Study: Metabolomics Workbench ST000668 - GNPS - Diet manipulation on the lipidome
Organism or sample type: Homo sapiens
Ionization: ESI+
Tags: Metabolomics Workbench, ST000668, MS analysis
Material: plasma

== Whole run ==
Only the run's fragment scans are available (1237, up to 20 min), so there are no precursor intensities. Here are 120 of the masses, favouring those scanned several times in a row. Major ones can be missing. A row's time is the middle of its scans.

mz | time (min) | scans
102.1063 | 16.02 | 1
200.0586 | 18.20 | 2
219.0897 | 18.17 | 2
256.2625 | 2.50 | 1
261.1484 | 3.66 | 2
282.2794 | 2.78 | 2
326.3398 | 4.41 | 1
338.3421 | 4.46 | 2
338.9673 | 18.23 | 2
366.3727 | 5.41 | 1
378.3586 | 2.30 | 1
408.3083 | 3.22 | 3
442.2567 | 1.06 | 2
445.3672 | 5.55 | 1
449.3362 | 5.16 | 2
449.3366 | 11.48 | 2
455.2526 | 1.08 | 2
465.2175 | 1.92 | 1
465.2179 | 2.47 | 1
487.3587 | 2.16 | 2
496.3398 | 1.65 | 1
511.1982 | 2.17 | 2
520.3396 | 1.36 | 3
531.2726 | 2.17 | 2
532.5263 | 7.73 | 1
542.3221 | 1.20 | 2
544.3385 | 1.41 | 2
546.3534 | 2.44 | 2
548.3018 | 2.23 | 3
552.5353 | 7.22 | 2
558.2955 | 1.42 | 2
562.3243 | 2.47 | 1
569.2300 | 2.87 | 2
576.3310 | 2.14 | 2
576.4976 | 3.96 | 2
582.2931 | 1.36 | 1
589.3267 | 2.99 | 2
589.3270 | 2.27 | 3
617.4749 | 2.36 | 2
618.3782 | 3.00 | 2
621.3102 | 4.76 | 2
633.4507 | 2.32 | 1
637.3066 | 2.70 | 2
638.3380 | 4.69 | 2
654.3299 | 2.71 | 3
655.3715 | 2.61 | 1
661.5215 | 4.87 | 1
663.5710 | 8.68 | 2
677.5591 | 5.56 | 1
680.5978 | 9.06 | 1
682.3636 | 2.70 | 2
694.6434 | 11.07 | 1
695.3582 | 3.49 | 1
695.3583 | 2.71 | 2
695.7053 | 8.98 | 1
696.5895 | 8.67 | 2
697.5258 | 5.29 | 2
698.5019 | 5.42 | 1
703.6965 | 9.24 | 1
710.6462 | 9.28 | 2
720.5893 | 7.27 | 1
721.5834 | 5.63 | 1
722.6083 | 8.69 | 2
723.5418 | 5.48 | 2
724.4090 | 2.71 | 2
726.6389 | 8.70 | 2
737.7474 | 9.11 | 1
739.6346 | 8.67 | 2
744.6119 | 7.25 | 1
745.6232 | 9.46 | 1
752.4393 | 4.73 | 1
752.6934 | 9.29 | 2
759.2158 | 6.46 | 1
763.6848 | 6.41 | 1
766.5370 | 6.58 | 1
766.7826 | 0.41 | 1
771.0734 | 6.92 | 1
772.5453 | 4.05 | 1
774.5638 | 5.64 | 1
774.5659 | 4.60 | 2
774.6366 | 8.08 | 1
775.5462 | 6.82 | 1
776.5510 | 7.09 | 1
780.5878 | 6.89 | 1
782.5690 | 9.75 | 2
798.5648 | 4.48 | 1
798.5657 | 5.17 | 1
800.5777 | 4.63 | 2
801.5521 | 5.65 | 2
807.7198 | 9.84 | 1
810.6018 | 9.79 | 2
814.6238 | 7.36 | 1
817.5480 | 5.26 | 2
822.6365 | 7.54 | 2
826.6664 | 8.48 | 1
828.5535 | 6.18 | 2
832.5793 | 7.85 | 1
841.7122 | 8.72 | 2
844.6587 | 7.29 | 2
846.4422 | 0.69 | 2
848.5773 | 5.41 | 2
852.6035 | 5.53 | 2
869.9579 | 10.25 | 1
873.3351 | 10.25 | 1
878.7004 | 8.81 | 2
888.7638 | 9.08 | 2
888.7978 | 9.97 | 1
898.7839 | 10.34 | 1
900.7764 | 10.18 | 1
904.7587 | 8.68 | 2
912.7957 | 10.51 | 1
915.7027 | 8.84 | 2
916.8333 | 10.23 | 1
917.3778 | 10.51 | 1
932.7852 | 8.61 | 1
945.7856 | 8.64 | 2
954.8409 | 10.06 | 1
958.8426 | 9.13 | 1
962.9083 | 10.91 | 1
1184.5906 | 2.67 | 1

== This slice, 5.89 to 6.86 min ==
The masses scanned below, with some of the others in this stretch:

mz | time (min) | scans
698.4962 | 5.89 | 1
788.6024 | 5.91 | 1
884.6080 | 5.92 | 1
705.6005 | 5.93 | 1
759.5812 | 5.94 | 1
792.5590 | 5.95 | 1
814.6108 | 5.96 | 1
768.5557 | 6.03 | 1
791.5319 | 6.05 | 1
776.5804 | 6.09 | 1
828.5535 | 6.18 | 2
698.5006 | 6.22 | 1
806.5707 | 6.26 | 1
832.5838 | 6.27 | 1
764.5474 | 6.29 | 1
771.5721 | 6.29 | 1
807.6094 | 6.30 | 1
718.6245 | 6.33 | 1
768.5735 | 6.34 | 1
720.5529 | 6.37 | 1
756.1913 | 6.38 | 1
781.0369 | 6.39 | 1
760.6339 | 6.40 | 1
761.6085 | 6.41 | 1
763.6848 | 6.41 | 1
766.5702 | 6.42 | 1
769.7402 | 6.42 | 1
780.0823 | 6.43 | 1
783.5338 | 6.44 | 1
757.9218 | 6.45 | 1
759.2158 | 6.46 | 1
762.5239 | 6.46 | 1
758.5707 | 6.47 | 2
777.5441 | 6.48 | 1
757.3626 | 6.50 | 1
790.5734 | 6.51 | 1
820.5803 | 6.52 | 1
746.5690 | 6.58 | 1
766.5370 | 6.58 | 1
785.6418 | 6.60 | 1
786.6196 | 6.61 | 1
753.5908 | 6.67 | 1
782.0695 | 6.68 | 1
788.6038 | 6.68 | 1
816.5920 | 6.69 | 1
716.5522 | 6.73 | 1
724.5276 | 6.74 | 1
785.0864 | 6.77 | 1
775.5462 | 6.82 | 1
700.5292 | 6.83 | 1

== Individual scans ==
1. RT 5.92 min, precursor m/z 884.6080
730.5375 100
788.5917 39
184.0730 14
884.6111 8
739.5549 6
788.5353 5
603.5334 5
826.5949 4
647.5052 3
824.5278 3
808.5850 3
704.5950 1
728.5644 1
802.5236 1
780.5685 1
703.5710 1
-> Tentatively the lipid Hex2Cer 34:1;O2 (C46H87NO13, [M+Na]+). This ion alone may not settle the call. Confidence 0.59.
Peak assignments:
- 739.5549: C39H79O12+
- 788.5917: C43H82NO11+ loss of C3H5NaO2
- 884.6111: C46H87NNaO13+ (precursor)

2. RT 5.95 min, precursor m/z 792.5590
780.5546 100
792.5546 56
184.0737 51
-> Likely formula C45H78NO8P ([M+H]+, ion C45H79NO8P+). This scan alone may not settle the call. Confidence 0.80.
Peak assignments:
- 184.0737: C5H15NO4P+
- 792.5546: C45H79NO8P+ (precursor)

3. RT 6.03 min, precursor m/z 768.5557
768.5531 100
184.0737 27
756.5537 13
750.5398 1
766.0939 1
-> Likely formula C43H78NO8P ([M+H]+, ion C43H79NO8P+). Confidence 0.81. Class: Glycerophospholipids.
Peak assignments:
- 184.0737: C5H15NO4P+
- 750.5398: C43H77NO7P+ loss of H2O
- 768.5531: C43H79NO8P+ (precursor)

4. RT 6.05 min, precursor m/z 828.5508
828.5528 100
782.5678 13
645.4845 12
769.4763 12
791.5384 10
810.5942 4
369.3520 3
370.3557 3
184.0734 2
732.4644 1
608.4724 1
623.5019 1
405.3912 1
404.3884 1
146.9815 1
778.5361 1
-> Best ion formula, uncertain: C46H80NNaO8P+. Confidence 0.71. Class: Glycerophospholipids.
Peak assignments:
- 146.9815: C2H5NaO4P+
- 369.3520: C27H45+
- 769.4763: C43H71NaO8P+ loss of C3H9N
- 828.5528: C46H80NNaO8P+ (precursor)

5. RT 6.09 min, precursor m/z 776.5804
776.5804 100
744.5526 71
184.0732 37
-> Best ion formula, uncertain: C42H83NO9P+. Confidence 0.77. Class: Glycerophospholipids. This scan alone may not settle the call.
Peak assignments:
- 184.0732: C5H15NO4P+
- 744.5526: C41H79NO8P+ loss of CH4O
- 776.5804: C42H83NO9P+ (precursor)

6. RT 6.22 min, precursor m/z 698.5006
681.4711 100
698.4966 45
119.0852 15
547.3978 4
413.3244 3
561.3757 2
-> Best ion formula, uncertain: C42H68NO7+. Confidence 0.58.
Chance of each structure for C42H64O7 [M+NH4]+:
- CCCCCCCCCCCCCCCCCC(=O)OCC(O)C1OC(c2ccc(C)c(C)c2)OC2COC(c3ccc(C)c(C)c3)OC21 (0.14)
- other (0.86)
Peak assignments:
- 119.0852: C9H11+
- 681.4711: C42H65O7+ loss of NH3
- 698.4966: C42H68NO7+ (precursor)

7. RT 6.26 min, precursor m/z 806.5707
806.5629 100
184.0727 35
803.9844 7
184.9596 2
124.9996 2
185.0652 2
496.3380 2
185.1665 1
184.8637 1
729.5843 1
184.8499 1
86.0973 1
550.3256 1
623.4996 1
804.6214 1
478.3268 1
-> [M+H]+ of PC 38:6, C46H80NO8P (rule-based lipid annotation).
Peak assignments:
- 124.9996: C2H6O4P+
- 184.0727: C5H15NO4P+
- 496.3380: C24H51NO7P+
- 806.5629: C46H81NO8P+ (precursor)

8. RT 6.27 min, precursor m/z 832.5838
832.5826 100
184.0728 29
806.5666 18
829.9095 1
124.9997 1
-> Probably PC 40:7, C48H82NO8P, as [M+H]+. Confidence 0.83.
Peak assignments:
- 184.0728: C5H15NO4P+
- 806.5666: C46H81NO8P+ loss of C2H2
- 832.5826: C48H83NO8P+ (precursor)

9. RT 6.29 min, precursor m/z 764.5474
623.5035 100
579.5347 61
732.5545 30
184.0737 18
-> Likely formula C40H78NO10P ([M+H]+, ion C40H79NO10P+). Confidence 0.81. Class: Glycerophospholipids. This scan alone may not settle the call.
Peak assignments:
- 184.0737: C5H15NO4P+
- 579.5347: C37H71O4+

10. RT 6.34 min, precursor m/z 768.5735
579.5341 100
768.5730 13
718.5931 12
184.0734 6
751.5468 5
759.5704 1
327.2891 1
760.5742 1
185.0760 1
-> phosphatidylglycerol (or its isomer BMP); PG 34:0; C40H79O10P; [M+NH4]+.
Peak assignments:
- 579.5341: C37H71O4+
- 751.5468: C40H80O10P+ loss of NH3
- 768.5730: C40H83NO10P+ (precursor)

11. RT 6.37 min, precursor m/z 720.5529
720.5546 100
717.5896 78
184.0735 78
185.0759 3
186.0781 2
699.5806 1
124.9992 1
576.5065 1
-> phosphatidylcholine; PC 31:0; C39H78NO8P; [M+H]+.
Peak assignments:
- 184.0735: C5H15NO4P+
- 720.5546: C39H79NO8P+ (precursor)

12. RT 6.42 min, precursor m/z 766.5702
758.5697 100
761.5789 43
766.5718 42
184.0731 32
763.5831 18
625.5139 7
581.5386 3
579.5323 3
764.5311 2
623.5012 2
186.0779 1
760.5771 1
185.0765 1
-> Best ion formula, uncertain: C44H81NO7P+. Much of the strong signal is not assigned to this ion.

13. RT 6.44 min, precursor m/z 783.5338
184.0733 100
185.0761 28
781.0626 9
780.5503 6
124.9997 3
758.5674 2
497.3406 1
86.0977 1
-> Tentatively the lipid PC 34:6;O (C42H72NO9P, [M+NH4]+). This scan alone may not settle the call. Confidence 0.53.
Peak assignments:
- 184.0733: C5H15NO4P+

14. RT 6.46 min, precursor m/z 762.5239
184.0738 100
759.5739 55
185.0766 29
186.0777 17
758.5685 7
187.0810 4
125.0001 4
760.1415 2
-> Likely formula C40H76NO10P ([M+H]+, ion C40H77NO10P+).

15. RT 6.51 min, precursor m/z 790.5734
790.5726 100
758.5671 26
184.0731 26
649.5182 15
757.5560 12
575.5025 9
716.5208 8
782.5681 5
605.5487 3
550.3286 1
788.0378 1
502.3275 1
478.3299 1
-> [M+H]+ of PC O-38:7, C46H80NO7P (rule-based lipid annotation).
Peak assignments:
- 184.0731: C5H15NO4P+
- 575.5025: C37H67O4+
- 605.5487: C39H73O4+
- 790.5726: C46H81NO7P+ (precursor)

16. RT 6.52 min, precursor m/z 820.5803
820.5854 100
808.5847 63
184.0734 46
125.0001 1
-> Likely formula C47H82NO8P ([M+H]+, ion C47H83NO8P+). Confidence 0.90. Class: Glycerophospholipids.
Peak assignments:
- 184.0734: C5H15NO4P+
- 820.5854: C47H83NO8P+ (precursor)

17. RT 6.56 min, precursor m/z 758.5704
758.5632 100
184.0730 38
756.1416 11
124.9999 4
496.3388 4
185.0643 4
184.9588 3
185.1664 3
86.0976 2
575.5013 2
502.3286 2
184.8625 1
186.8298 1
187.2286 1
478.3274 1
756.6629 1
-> PC 34:2, C42H80NO8P, [M+H]+; phosphatidylcholine by its class-specific fragments.
Peak assignments:
- 124.9999: C2H6O4P+
- 184.0730: C5H15NO4P+
- 496.3388: C24H51NO7P+
- 575.5013: C37H67O4+
- 758.5632: C42H81NO8P+ (precursor)

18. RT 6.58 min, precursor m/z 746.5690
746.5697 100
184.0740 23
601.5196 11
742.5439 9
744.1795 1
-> Likely formula C41H80NO8P ([M+H]+, ion C41H81NO8P+). Confidence 0.83. Class: Glycerophospholipids.
Peak assignments:
- 184.0740: C5H15NO4P+
- 601.5196: C39H69O4+
- 746.5697: C41H81NO8P+ (precursor)

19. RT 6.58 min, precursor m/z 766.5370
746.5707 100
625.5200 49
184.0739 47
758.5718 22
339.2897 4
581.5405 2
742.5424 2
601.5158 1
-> The ion is C43H77NO8P+.

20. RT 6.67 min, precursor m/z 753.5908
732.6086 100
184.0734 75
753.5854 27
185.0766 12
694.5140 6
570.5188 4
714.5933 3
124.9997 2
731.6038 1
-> Best ion formula, uncertain: C43H82N2O6P+.

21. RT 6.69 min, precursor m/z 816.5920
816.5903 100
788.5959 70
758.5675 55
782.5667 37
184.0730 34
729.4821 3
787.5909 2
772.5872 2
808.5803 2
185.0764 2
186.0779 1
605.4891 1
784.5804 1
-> Tentatively the lipid PC O-40:8 (C48H82NO7P, [M+H]+). This scan alone may not settle the call. Confidence 0.68.
Peak assignments:
- 184.0730: C5H15NO4P+
- 729.4821: C43H70O7P+ loss of C5H13N
- 788.5959: C47H83NO6P+ loss of CO
- 816.5903: C48H83NO7P+ (precursor)

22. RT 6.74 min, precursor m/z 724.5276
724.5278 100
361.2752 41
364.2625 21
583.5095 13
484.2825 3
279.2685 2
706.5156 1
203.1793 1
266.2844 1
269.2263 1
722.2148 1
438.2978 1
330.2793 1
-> Tentatively the lipid PE O-36:5 (C41H74NO7P, [M+H]+). Confidence 0.59.
Peak assignments:
- 361.2752: C23H37O3+
- 484.2825: C25H43NO6P+
- 583.5095: C39H67O3+
- 724.5278: C41H75NO7P+ (precursor)

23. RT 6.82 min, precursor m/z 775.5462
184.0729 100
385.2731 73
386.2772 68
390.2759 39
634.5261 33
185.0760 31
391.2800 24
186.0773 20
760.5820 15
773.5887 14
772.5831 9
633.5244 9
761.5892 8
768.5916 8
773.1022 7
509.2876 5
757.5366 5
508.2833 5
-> Best ion formula, uncertain: C45H77NO7P+. What was isolated is the M+1 isotope of that ion. Confidence 0.80.

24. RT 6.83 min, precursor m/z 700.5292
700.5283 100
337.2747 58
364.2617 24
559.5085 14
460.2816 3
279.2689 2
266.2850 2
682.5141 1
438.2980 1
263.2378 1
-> Tentatively the lipid PE O-34:3 (C39H74NO7P, [M+H]+). Confidence 0.58.
Peak assignments:
- 337.2747: C21H37O3+
- 460.2816: C23H43NO6P+
- 559.5085: C37H67O3+
- 700.5283: C39H75NO7P+ (precursor)

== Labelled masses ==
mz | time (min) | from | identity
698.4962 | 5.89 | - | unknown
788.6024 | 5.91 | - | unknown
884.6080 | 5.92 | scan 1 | tentatively Hex2Cer 34:1;O2, C46H87NO13 [M+Na]+
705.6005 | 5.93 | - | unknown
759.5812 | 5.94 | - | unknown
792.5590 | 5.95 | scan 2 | probably C45H78NO8P [M+H]+
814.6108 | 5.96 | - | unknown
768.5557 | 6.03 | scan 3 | probably C43H78NO8P [M+H]+
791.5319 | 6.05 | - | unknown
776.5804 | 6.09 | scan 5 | tentatively C42H83NO9P+
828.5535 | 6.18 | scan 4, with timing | probably [M+Na]+ of the molecule that gives 806.5707 (PC 38:6)
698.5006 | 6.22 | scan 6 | tentatively C42H68NO7+
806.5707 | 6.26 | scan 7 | PC 38:6, C46H80NO8P [M+H]+
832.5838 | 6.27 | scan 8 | likely PC 40:7, C48H82NO8P [M+H]+
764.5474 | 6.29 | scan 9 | probably C40H78NO10P [M+H]+
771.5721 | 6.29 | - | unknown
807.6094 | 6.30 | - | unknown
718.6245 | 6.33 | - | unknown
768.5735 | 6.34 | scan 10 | PG 34:0 or its isomer BMP, C40H79O10P [M+NH4]+
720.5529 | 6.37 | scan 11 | PC 31:0, C39H78NO8P [M+H]+
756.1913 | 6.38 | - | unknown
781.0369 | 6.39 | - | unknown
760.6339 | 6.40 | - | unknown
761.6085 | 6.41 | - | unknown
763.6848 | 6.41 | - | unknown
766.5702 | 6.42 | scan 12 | tentatively C44H81NO7P+ (the spectrum may be mixed)
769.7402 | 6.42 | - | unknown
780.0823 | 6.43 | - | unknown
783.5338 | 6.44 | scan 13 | tentatively PC 34:6;O, C42H72NO9P [M+NH4]+
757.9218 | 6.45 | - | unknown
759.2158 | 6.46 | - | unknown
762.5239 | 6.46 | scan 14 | probably C40H76NO10P [M+H]+
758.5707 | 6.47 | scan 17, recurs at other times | PC 34:2, C42H80NO8P [M+H]+ (perhaps background, or a peak's tail)
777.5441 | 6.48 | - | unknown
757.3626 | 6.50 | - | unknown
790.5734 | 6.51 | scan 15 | PC O-38:7, C46H80NO7P [M+H]+
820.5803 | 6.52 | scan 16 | probably C47H82NO8P [M+H]+
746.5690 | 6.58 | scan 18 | probably C41H80NO8P [M+H]+
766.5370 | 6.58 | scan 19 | probably C43H77NO8P+
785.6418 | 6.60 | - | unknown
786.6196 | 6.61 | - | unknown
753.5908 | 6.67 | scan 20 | tentatively C43H82N2O6P+
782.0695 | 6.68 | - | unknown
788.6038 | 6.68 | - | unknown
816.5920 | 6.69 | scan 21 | tentatively PC O-40:8, C48H82NO7P [M+H]+
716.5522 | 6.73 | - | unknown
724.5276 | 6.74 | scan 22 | tentatively PE O-36:5, C41H74NO7P [M+H]+
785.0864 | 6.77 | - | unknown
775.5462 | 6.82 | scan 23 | perhaps an isotope peak of C45H77NO7P+
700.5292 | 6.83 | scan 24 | tentatively PE O-34:3, C39H74NO7P [M+H]+

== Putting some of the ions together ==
- At 6.26 min, 2 masses probably come from one molecule, PC 38:6 (C46H80NO8P): 806.5707 [M+H]+ and 828.5535 [M+Na]+.